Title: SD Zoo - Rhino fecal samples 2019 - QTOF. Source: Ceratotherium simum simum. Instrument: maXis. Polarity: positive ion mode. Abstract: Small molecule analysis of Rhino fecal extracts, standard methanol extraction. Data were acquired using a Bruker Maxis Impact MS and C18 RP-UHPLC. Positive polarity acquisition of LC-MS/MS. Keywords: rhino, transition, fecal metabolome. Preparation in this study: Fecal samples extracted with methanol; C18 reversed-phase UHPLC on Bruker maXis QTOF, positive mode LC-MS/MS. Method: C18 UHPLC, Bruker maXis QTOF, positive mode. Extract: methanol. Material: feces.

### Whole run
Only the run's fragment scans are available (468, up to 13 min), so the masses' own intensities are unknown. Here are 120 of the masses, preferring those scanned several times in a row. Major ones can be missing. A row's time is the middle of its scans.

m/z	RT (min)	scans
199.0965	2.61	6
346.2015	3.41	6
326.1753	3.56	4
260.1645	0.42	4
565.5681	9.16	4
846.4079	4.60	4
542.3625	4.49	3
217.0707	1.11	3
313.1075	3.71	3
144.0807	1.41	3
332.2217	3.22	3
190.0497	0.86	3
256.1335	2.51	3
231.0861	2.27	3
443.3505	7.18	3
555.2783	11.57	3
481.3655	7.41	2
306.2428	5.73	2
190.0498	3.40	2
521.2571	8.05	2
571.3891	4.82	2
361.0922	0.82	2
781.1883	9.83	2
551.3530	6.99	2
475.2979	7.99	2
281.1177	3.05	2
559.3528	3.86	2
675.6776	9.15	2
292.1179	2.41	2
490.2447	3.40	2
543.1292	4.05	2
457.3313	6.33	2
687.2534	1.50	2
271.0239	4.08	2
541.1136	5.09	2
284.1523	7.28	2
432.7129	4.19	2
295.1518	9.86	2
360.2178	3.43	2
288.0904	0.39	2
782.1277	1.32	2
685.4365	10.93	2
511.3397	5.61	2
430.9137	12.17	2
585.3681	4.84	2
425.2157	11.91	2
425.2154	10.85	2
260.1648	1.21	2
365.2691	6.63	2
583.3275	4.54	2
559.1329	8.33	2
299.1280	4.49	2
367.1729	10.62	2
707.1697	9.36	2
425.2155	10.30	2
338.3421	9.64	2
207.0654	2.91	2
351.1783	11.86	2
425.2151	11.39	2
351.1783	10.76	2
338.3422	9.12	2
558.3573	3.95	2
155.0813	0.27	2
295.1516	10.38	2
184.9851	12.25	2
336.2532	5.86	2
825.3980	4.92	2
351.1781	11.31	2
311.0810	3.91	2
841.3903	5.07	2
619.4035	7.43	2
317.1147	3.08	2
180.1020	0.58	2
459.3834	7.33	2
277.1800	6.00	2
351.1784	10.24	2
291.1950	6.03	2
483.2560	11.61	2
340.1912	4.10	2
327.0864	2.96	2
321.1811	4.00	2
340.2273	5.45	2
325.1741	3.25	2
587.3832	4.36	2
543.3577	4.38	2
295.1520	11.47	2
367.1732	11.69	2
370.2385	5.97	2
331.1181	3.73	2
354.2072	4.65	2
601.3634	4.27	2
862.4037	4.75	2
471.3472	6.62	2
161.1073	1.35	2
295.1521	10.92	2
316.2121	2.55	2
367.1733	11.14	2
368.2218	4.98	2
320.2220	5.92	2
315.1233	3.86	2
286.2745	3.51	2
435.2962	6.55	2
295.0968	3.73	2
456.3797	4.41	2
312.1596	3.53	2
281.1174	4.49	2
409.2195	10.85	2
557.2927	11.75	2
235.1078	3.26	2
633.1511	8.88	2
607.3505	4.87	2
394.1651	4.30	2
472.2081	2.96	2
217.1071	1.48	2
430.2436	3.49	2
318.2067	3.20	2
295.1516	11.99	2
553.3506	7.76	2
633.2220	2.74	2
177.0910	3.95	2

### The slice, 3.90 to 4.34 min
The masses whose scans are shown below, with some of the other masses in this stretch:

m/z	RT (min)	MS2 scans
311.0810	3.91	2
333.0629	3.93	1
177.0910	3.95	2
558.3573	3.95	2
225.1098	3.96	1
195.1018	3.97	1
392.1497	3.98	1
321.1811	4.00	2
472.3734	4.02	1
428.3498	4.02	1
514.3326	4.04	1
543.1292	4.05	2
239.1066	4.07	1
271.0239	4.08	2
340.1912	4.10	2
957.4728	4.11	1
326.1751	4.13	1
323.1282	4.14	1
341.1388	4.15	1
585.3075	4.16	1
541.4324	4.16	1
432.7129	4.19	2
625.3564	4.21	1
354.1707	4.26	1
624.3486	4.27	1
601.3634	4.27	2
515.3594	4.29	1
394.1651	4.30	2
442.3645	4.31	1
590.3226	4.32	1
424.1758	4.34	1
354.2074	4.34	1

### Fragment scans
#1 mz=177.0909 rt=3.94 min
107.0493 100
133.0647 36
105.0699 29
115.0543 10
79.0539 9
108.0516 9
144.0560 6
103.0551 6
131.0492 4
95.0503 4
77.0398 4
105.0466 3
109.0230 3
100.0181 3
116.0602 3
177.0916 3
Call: Composition C11H13O2+; not identified further. Confidence 1.00.
Peak assignments: 79.0539 = C6H7+; 103.0551 = C8H7+; 105.0699 = C8H9+; 107.0493 = C7H7O+; 115.0543 = C9H7+; 131.0492 = C9H7O+; 133.0647 = C9H9O+; 177.0916 = precursor

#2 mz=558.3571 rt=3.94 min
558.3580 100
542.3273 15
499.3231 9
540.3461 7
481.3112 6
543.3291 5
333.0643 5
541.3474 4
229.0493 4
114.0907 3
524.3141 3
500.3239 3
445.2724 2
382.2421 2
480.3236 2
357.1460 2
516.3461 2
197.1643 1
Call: Losses from the precursor: H2O to 540.3461, C2H2O to 516.3461.

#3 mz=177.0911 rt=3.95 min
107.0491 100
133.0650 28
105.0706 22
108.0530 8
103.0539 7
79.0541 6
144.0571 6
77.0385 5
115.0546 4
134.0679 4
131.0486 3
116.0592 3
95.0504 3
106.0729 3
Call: Composition C11H13O2+; not identified further. Confidence 1.00.
Peak assignments: 77.0385 = C6H5+; 79.0541 = C6H7+; 103.0539 = C8H7+; 105.0706 = C8H9+; 107.0491 = C7H7O+; 115.0546 = C9H7+; 133.0650 = C9H9O+

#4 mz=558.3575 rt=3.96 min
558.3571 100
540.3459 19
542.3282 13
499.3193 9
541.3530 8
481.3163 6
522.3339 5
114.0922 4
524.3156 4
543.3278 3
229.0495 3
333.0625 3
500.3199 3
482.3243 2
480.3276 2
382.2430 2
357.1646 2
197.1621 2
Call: Losses from the precursor: H2O to 540.3459. Fragments with one fitting formula: 114.0922 C6H12NO+.

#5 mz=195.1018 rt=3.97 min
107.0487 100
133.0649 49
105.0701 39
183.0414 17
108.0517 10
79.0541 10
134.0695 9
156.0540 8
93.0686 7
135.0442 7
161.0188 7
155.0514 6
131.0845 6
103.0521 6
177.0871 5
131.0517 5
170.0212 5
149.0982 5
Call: Likely formula C11H14O3 ([M+H]+, ion C11H15O3+). Confidence 0.74.
Peak assignments: 79.0541 = C6H7+; 105.0701 = C8H9+; 107.0487 = C7H7O+; 133.0649 = C9H9O+; 135.0442 = C8H7O2+

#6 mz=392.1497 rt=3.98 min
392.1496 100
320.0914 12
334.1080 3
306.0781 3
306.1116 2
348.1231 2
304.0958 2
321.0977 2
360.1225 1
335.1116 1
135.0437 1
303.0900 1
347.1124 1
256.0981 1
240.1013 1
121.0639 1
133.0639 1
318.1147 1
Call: Likely formula C23H21NO5 ([M+H]+, ion C23H22NO5+). Confidence 0.73.
Peak assignments: 121.0639 = C8H9O+; 133.0639 = C9H9O+; 135.0437 = C8H7O2+; 240.1013 = C15H14NO2+; 256.0981 = C15H14NO3+; 304.0958 = C19H14NO3+; 306.1116 = C19H16NO3+; 320.0914 = C19H14NO4+; 334.1080 = C20H16NO4+; 348.1231 = C21H18NO4+; 360.1225 = C22H18NO4+; 392.1496 = precursor

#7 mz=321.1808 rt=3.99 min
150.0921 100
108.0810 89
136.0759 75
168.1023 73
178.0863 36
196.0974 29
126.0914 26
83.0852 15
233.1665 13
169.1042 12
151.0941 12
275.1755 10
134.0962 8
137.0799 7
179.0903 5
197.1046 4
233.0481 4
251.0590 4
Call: Likely formula C17H24N2O4 ([M+H]+, ion C17H25N2O4+). Confidence 0.89.
Peak assignments: 83.0852 = C6H11+; 108.0810 = C7H10N+; 126.0914 = C7H12NO+; 134.0962 = C9H12N+; 136.0759 = C8H10NO+; 150.0921 = C9H12NO+; 168.1023 = C9H14NO2+; 178.0863 = C10H12NO2+; 196.0974 = C10H14NO3+; 275.1755 = C16H23N2O2+

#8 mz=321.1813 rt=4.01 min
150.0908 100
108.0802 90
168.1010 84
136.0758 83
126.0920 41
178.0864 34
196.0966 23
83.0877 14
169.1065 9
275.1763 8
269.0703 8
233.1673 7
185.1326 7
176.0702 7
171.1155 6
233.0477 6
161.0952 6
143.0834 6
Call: Likely formula C17H24N2O4 ([M+H]+, ion C17H25N2O4+). Confidence 0.88.
Peak assignments: 108.0802 = C7H10N+; 126.0920 = C7H12NO+; 136.0758 = C8H10NO+; 150.0908 = C9H12NO+; 161.0952 = C11H13O+; 168.1010 = C9H14NO2+; 176.0702 = C10H10NO2+; 178.0864 = C10H12NO2+; 185.1326 = C14H17+; 196.0966 = C10H14NO3+; 275.1763 = C16H23N2O2+

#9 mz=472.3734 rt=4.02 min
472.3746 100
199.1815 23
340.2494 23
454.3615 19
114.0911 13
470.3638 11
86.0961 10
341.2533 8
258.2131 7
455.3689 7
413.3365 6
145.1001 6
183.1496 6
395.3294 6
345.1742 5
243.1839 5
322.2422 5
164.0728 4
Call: Losses from the precursor: H2O to 454.3615. Fragments with one fitting formula: 86.0961 C5H12N+. Possible markers: 86.0961 (leucine or isoleucine immonium). Tentative formulas, best first: C25H50N3O5+, score 0.37.

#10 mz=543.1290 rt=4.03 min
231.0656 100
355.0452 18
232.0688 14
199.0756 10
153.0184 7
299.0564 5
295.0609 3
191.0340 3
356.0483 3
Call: [M+H]+ of C30H22O10; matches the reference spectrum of c1(O)cc(O)cc2c1C(c1ccc(O)cc1)C(C1C(=O)Oc3cc(O)cc(O)c3C1c1ccc(O)cc1)C(=O)O2. No standard was run, so an isomer is possible.
Peak assignments: 153.0184 = C7H5O4+; 191.0340 = C10H7O4+; 199.0756 = C13H11O2+; 231.0656 = C13H11O4+; 295.0609 = C17H11O5+; 299.0564 = C16H11O6+; 355.0452 = C18H11O8+

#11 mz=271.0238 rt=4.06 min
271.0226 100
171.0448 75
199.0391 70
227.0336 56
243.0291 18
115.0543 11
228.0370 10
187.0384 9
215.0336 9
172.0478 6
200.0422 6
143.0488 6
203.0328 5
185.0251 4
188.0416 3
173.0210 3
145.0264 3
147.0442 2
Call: Likely formula C14H6O6 ([M+H]+, ion C14H7O6+). Confidence 0.93.
Peak assignments: 171.0448 = C11H7O2+; 187.0384 = C11H7O3+; 199.0391 = C12H7O3+; 215.0336 = C12H7O4+; 227.0336 = C13H7O4+; 243.0291 = C13H7O5+; 271.0226 = precursor
Structure candidates for C14H6O6 [M+H]+, most likely first: Nasutin A, O=c1oc2cc(O)cc3c(=O)oc4cc(O)cc1c4c23 0.08; O=c1oc2c(O)ccc3c(=O)oc4cc(O)cc1c4c23 0.06; 5-(2-oxo-1,3-benzodioxol-5-yl)-1,3-benzodioxol-2-one, O=c1oc2ccc(-c3ccc4oc(=O)oc4c3)cc2o1 0.03; none of these 0.83

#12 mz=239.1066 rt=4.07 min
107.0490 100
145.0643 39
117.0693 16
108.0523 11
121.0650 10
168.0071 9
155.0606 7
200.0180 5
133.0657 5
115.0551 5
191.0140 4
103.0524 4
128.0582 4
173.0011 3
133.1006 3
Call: Composition C16H15O2+; not identified further. Confidence 0.99.
Peak assignments: 107.0490 = C7H7O+; 115.0551 = C9H7+; 117.0693 = C9H9+; 121.0650 = C8H9O+; 133.0657 = C9H9O+; 145.0643 = C10H9O+

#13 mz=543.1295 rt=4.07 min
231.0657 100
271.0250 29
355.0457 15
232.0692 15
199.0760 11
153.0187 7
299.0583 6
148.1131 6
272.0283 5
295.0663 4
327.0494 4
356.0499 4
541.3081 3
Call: Tentatively O=C1Oc2cc(O)cc(O)c2C(c2ccc(O)cc2)C1C1C(=O)Oc2cc(O)cc(O)c2C1c1ccc(O)cc1 or a related isomer (C30H22O10, [M+H]+). Confidence 0.68.
Peak assignments: 153.0187 = C7H5O4+; 199.0760 = C13H11O2+; 231.0657 = C13H11O4+; 327.0494 = C17H11O7+; 355.0457 = C18H11O8+
Structure candidates for C30H22O10 [M+H]+, most likely first: O=C1Oc2cc(O)cc(O)c2C(c2ccc(O)cc2)C1C1C(=O)Oc2cc(O)cc(O)c2C1c1ccc(O)cc1 0.50; Chamaejasmin, O=C1c2c(O)cc(O)cc2OC(c2ccc(O)cc2)C1C1C(=O)c2c(O)cc(O)cc2OC1c1ccc(O)cc1 0.04; none of these 0.46

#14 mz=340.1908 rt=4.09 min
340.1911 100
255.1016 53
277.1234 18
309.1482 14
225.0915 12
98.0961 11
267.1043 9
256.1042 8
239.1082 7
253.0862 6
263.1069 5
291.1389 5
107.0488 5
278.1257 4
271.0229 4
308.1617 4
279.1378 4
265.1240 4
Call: Composition C21H26NO3+; not identified further. Confidence 0.99.
Peak assignments: 98.0961 = C6H12N+; 107.0488 = C7H7O+; 225.0915 = C15H13O2+; 253.0862 = C16H13O3+; 255.1016 = C16H15O3+; 263.1069 = C18H15O2+; 277.1234 = C19H17O2+; 279.1378 = C19H19O2+; 291.1389 = C20H19O2+; 309.1482 = C20H21O3+; 340.1911 = precursor

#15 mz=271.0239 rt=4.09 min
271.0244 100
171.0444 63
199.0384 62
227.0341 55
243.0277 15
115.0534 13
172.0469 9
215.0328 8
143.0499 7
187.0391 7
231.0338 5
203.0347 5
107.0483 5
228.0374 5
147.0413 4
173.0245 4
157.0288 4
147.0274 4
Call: Likely formula C14H6O6 ([M+H]+, ion C14H7O6+). Confidence 0.93.
Peak assignments: 171.0444 = C11H7O2+; 187.0391 = C11H7O3+; 199.0384 = C12H7O3+; 215.0328 = C12H7O4+; 227.0341 = C13H7O4+; 243.0277 = C13H7O5+; 271.0244 = precursor
Structure candidates for C14H6O6 [M+H]+, most likely first: Nasutin A, O=c1oc2cc(O)cc3c(=O)oc4cc(O)cc1c4c23 0.08; O=c1oc2c(O)ccc3c(=O)oc4cc(O)cc1c4c23 0.06; 5-(2-oxo-1,3-benzodioxol-5-yl)-1,3-benzodioxol-2-one, O=c1oc2ccc(-c3ccc4oc(=O)oc4c3)cc2o1 0.03; none of these 0.83

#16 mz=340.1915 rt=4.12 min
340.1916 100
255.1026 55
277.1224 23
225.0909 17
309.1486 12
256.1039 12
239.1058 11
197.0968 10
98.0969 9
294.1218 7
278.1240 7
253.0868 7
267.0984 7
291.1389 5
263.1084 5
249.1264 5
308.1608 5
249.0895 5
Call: Composition C21H26NO3+; not identified further. Confidence 0.99.
Peak assignments: 98.0969 = C6H12N+; 197.0968 = C14H13O+; 225.0909 = C15H13O2+; 239.1058 = C16H15O2+; 249.1264 = C18H17O+; 253.0868 = C16H13O3+; 255.1026 = C16H15O3+; 277.1224 = C19H17O2+; 291.1389 = C20H19O2+; 309.1486 = C20H21O3+; 340.1916 = precursor

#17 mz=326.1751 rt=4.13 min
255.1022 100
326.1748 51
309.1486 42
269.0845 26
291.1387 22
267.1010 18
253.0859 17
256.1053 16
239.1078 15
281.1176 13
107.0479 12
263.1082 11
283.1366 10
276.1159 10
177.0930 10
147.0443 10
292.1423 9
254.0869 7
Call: Best ion formula, uncertain: C20H24NO3+. This scan alone may not settle the call. Confidence 0.77.
Peak assignments: 147.0443 = C9H7O2+; 239.1078 = C16H15O2+; 253.0859 = C16H13O3+; 255.1022 = C16H15O3+; 267.1010 = C17H15O3+; 276.1159 = C19H16O2+•; 281.1176 = C18H17O3+; 291.1387 = C20H19O2+; 309.1486 = C20H21O3+; 326.1748 = precursor

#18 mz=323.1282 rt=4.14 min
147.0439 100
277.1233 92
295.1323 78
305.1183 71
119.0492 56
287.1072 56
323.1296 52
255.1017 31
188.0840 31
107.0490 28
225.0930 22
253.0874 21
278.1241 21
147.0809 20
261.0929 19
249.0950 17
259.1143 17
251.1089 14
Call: Likely formula C20H18O4 ([M+H]+, ion C20H19O4+). Confidence 0.73.
Peak assignments: 107.0490 = C7H7O+; 119.0492 = C8H7O+; 147.0439 = C9H7O2+; 147.0809 = C10H11O+; 188.0840 = C12H12O2+•; 255.1017 = C16H15O3+; 277.1233 = C19H17O2+; 287.1072 = C20H15O2+; 295.1323 = C19H19O3+; 305.1183 = C20H17O3+; 323.1296 = precursor

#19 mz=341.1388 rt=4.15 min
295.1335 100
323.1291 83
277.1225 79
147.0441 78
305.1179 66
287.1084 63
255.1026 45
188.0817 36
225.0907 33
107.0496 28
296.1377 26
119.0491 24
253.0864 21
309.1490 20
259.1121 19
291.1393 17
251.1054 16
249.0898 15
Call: Composition C20H21O5+; not identified further. Confidence 1.00.
Peak assignments: 107.0496 = C7H7O+; 119.0491 = C8H7O+; 147.0441 = C9H7O2+; 225.0907 = C15H13O2+; 249.0898 = C17H13O2+; 251.1054 = C17H15O2+; 253.0864 = C16H13O3+; 255.1026 = C16H15O3+; 259.1121 = C19H15O+; 277.1225 = C19H17O2+; 295.1335 = C19H19O3+; 305.1179 = C20H17O3+; 323.1291 = C20H19O4+

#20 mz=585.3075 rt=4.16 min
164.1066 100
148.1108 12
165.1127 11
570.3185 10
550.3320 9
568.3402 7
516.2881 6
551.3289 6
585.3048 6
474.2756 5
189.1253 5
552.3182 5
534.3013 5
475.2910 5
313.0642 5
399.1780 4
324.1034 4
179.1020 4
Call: Best ion formula, uncertain: C34H41N4O5+. Confidence 0.53.
Peak assignments: 164.1066 = C10H14NO+; 179.1020 = C6H15N2O4+; 324.1034 = C22H14NO2+; 474.2756 = C29H36N3O3+; 585.3048 = precursor

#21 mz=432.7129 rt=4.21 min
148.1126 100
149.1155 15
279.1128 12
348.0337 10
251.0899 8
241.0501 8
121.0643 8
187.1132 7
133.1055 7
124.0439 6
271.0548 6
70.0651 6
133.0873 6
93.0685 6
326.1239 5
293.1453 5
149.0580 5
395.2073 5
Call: Fragments with one fitting formula: 148.1126 C10H14N+, 70.0651 C4H8N+.

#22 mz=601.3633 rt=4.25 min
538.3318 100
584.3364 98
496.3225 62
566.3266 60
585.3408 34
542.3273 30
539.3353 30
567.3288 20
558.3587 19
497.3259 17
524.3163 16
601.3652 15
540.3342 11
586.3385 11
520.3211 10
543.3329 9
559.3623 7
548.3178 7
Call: Best ion formula, uncertain: C37H49N2O5+. Confidence 0.53.
Peak assignments: 496.3225 = C34H42NO2+; 520.3211 = C36H42NO2+; 524.3163 = C35H42NO3+; 538.3318 = C36H44NO3+; 542.3273 = C35H44NO4+; 548.3178 = C37H42NO3+; 558.3587 = C36H48NO4+; 566.3266 = C37H44NO4+; 584.3364 = C37H46NO5+; 601.3652 = precursor

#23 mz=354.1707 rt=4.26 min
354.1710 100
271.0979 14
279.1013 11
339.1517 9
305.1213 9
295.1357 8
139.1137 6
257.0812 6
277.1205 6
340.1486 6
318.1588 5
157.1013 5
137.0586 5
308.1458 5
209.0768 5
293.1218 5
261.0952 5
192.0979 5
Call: Best ion formula, uncertain: C21H24NO4+.

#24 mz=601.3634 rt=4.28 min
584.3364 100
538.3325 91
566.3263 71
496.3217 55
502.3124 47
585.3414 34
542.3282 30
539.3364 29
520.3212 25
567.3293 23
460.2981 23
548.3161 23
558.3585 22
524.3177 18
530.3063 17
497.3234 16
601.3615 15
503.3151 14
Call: Best ion formula, uncertain: C37H49N2O5+. Confidence 0.53.
Peak assignments: 460.2981 = C34H38N+; 496.3217 = C34H42NO2+; 502.3124 = C36H40NO+; 520.3212 = C36H42NO2+; 524.3177 = C35H42NO3+; 530.3063 = C37H40NO2+; 538.3325 = C36H44NO3+; 542.3282 = C35H44NO4+; 548.3161 = C37H42NO3+; 558.3585 = C36H48NO4+; 566.3263 = C37H44NO4+; 584.3364 = C37H46NO5+; 601.3615 = precursor

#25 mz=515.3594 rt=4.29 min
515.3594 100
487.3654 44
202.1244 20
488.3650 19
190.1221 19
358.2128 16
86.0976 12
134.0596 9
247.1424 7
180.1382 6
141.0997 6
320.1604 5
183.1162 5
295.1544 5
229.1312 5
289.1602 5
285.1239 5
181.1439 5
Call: Losses from the precursor: CO to 487.3654.

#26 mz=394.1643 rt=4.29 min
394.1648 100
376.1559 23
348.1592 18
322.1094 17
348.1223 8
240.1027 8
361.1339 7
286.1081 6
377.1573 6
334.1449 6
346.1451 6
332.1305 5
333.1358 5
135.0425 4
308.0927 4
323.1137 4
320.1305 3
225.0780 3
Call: Likely formula C23H23NO5 ([M+H]+, ion C23H24NO5+). Confidence 0.95.
Peak assignments: 225.0780 = C14H11NO2+•; 240.1027 = C15H14NO2+; 286.1081 = C16H16NO4+; 308.0927 = C18H14NO4+; 333.1358 = C21H19NO3+•; 334.1449 = C21H20NO3+; 346.1451 = C22H20NO3+; 348.1223 = C21H18NO4+; 348.1592 = C22H22NO3+; 376.1559 = C23H22NO4+; 394.1648 = precursor
Structure candidates for C23H23NO5 [M+H]+, most likely first: COc1ccc(C2(O)c3ccc4[nH]c(C)c(OC)c(=O)c4c3C3CCC2O3)cc1 0.22; COc1ccccc1C1(O)c2ccc3[nH]c(C)c(OC)c(=O)c3c2C2CCC1O2 0.07; COc1cccc(C2(O)c3ccc4[nH]c(C)c(OC)c(=O)c4c3C3CCC2O3)c1 0.05; none of these 0.66

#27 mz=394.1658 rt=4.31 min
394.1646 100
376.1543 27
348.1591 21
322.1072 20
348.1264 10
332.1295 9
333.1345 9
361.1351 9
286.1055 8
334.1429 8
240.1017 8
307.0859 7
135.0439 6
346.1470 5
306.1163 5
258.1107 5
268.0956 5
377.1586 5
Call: Likely formula C23H23NO5 ([M+H]+, ion C23H24NO5+). Confidence 0.95.
Peak assignments: 135.0439 = C8H7O2+; 240.1017 = C15H14NO2+; 268.0956 = C16H14NO3+; 322.1072 = C19H16NO4+; 332.1295 = C21H18NO3+; 333.1345 = C21H19NO3+•; 334.1429 = C21H20NO3+; 348.1591 = C22H22NO3+; 376.1543 = C23H22NO4+; 394.1646 = precursor
Structure candidates for C23H23NO5 [M+H]+, most likely first: COc1ccc(C2(O)c3ccc4[nH]c(C)c(OC)c(=O)c4c3C3CCC2O3)cc1 0.22; COc1ccccc1C1(O)c2ccc3[nH]c(C)c(OC)c(=O)c3c2C2CCC1O2 0.07; COc1cccc(C2(O)c3ccc4[nH]c(C)c(OC)c(=O)c4c3C3CCC2O3)c1 0.05; none of these 0.66

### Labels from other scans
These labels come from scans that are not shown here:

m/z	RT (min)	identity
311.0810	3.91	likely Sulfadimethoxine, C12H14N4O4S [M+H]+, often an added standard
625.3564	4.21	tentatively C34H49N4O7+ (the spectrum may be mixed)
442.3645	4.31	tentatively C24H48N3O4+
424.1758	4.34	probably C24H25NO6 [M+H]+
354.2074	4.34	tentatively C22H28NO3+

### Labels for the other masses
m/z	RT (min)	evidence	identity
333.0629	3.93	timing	probably [M+Na]+ of the molecule that gives 311.0810 (likely Sulfadimethoxine), often an added standard
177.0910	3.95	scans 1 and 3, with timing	probably [M+H-H2O]+ of the molecule that gives 195.1018 (C11H14O3)
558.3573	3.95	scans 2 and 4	no label
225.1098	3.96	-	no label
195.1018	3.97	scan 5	probably C11H14O3 [M+H]+
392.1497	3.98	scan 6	probably C23H21NO5 [M+H]+
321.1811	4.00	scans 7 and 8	probably C17H24N2O4 [M+H]+
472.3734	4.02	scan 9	no label
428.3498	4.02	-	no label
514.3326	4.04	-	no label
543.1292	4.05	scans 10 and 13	putatively O=C1Oc2cc(O)cc(O)c2C(c2ccc(O)cc2)C1C1C(=O)Oc2cc(O)cc(O)c2C1c1ccc(O)cc1, C30H22O10 [M+H]+
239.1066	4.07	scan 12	C16H15O2+
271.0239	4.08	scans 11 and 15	probably C14H6O6 [M+H]+
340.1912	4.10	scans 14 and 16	C21H26NO3+
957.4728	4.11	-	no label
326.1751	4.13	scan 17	tentatively C20H24NO3+
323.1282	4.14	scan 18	probably C20H18O4 [M+H]+
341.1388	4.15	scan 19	C20H21O5+
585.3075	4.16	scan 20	tentatively C34H41N4O5+
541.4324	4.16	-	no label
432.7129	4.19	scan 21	no label
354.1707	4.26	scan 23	tentatively C21H24NO4+
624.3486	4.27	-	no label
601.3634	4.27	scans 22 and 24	tentatively C37H49N2O5+
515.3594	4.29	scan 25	no label
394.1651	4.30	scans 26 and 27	probably C23H23NO5 [M+H]+
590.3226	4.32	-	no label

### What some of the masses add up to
- At 3.91 min, 2 masses probably come from one molecule, likely Sulfadimethoxine (C12H14N4O4S), often an added standard: 311.0810 [M+H]+ and 333.0629 [M+Na]+.
- At 3.97 min, 2 masses probably come from one molecule, C11H14O3: 195.1018 [M+H]+ and 177.0910 [M+H-H2O]+.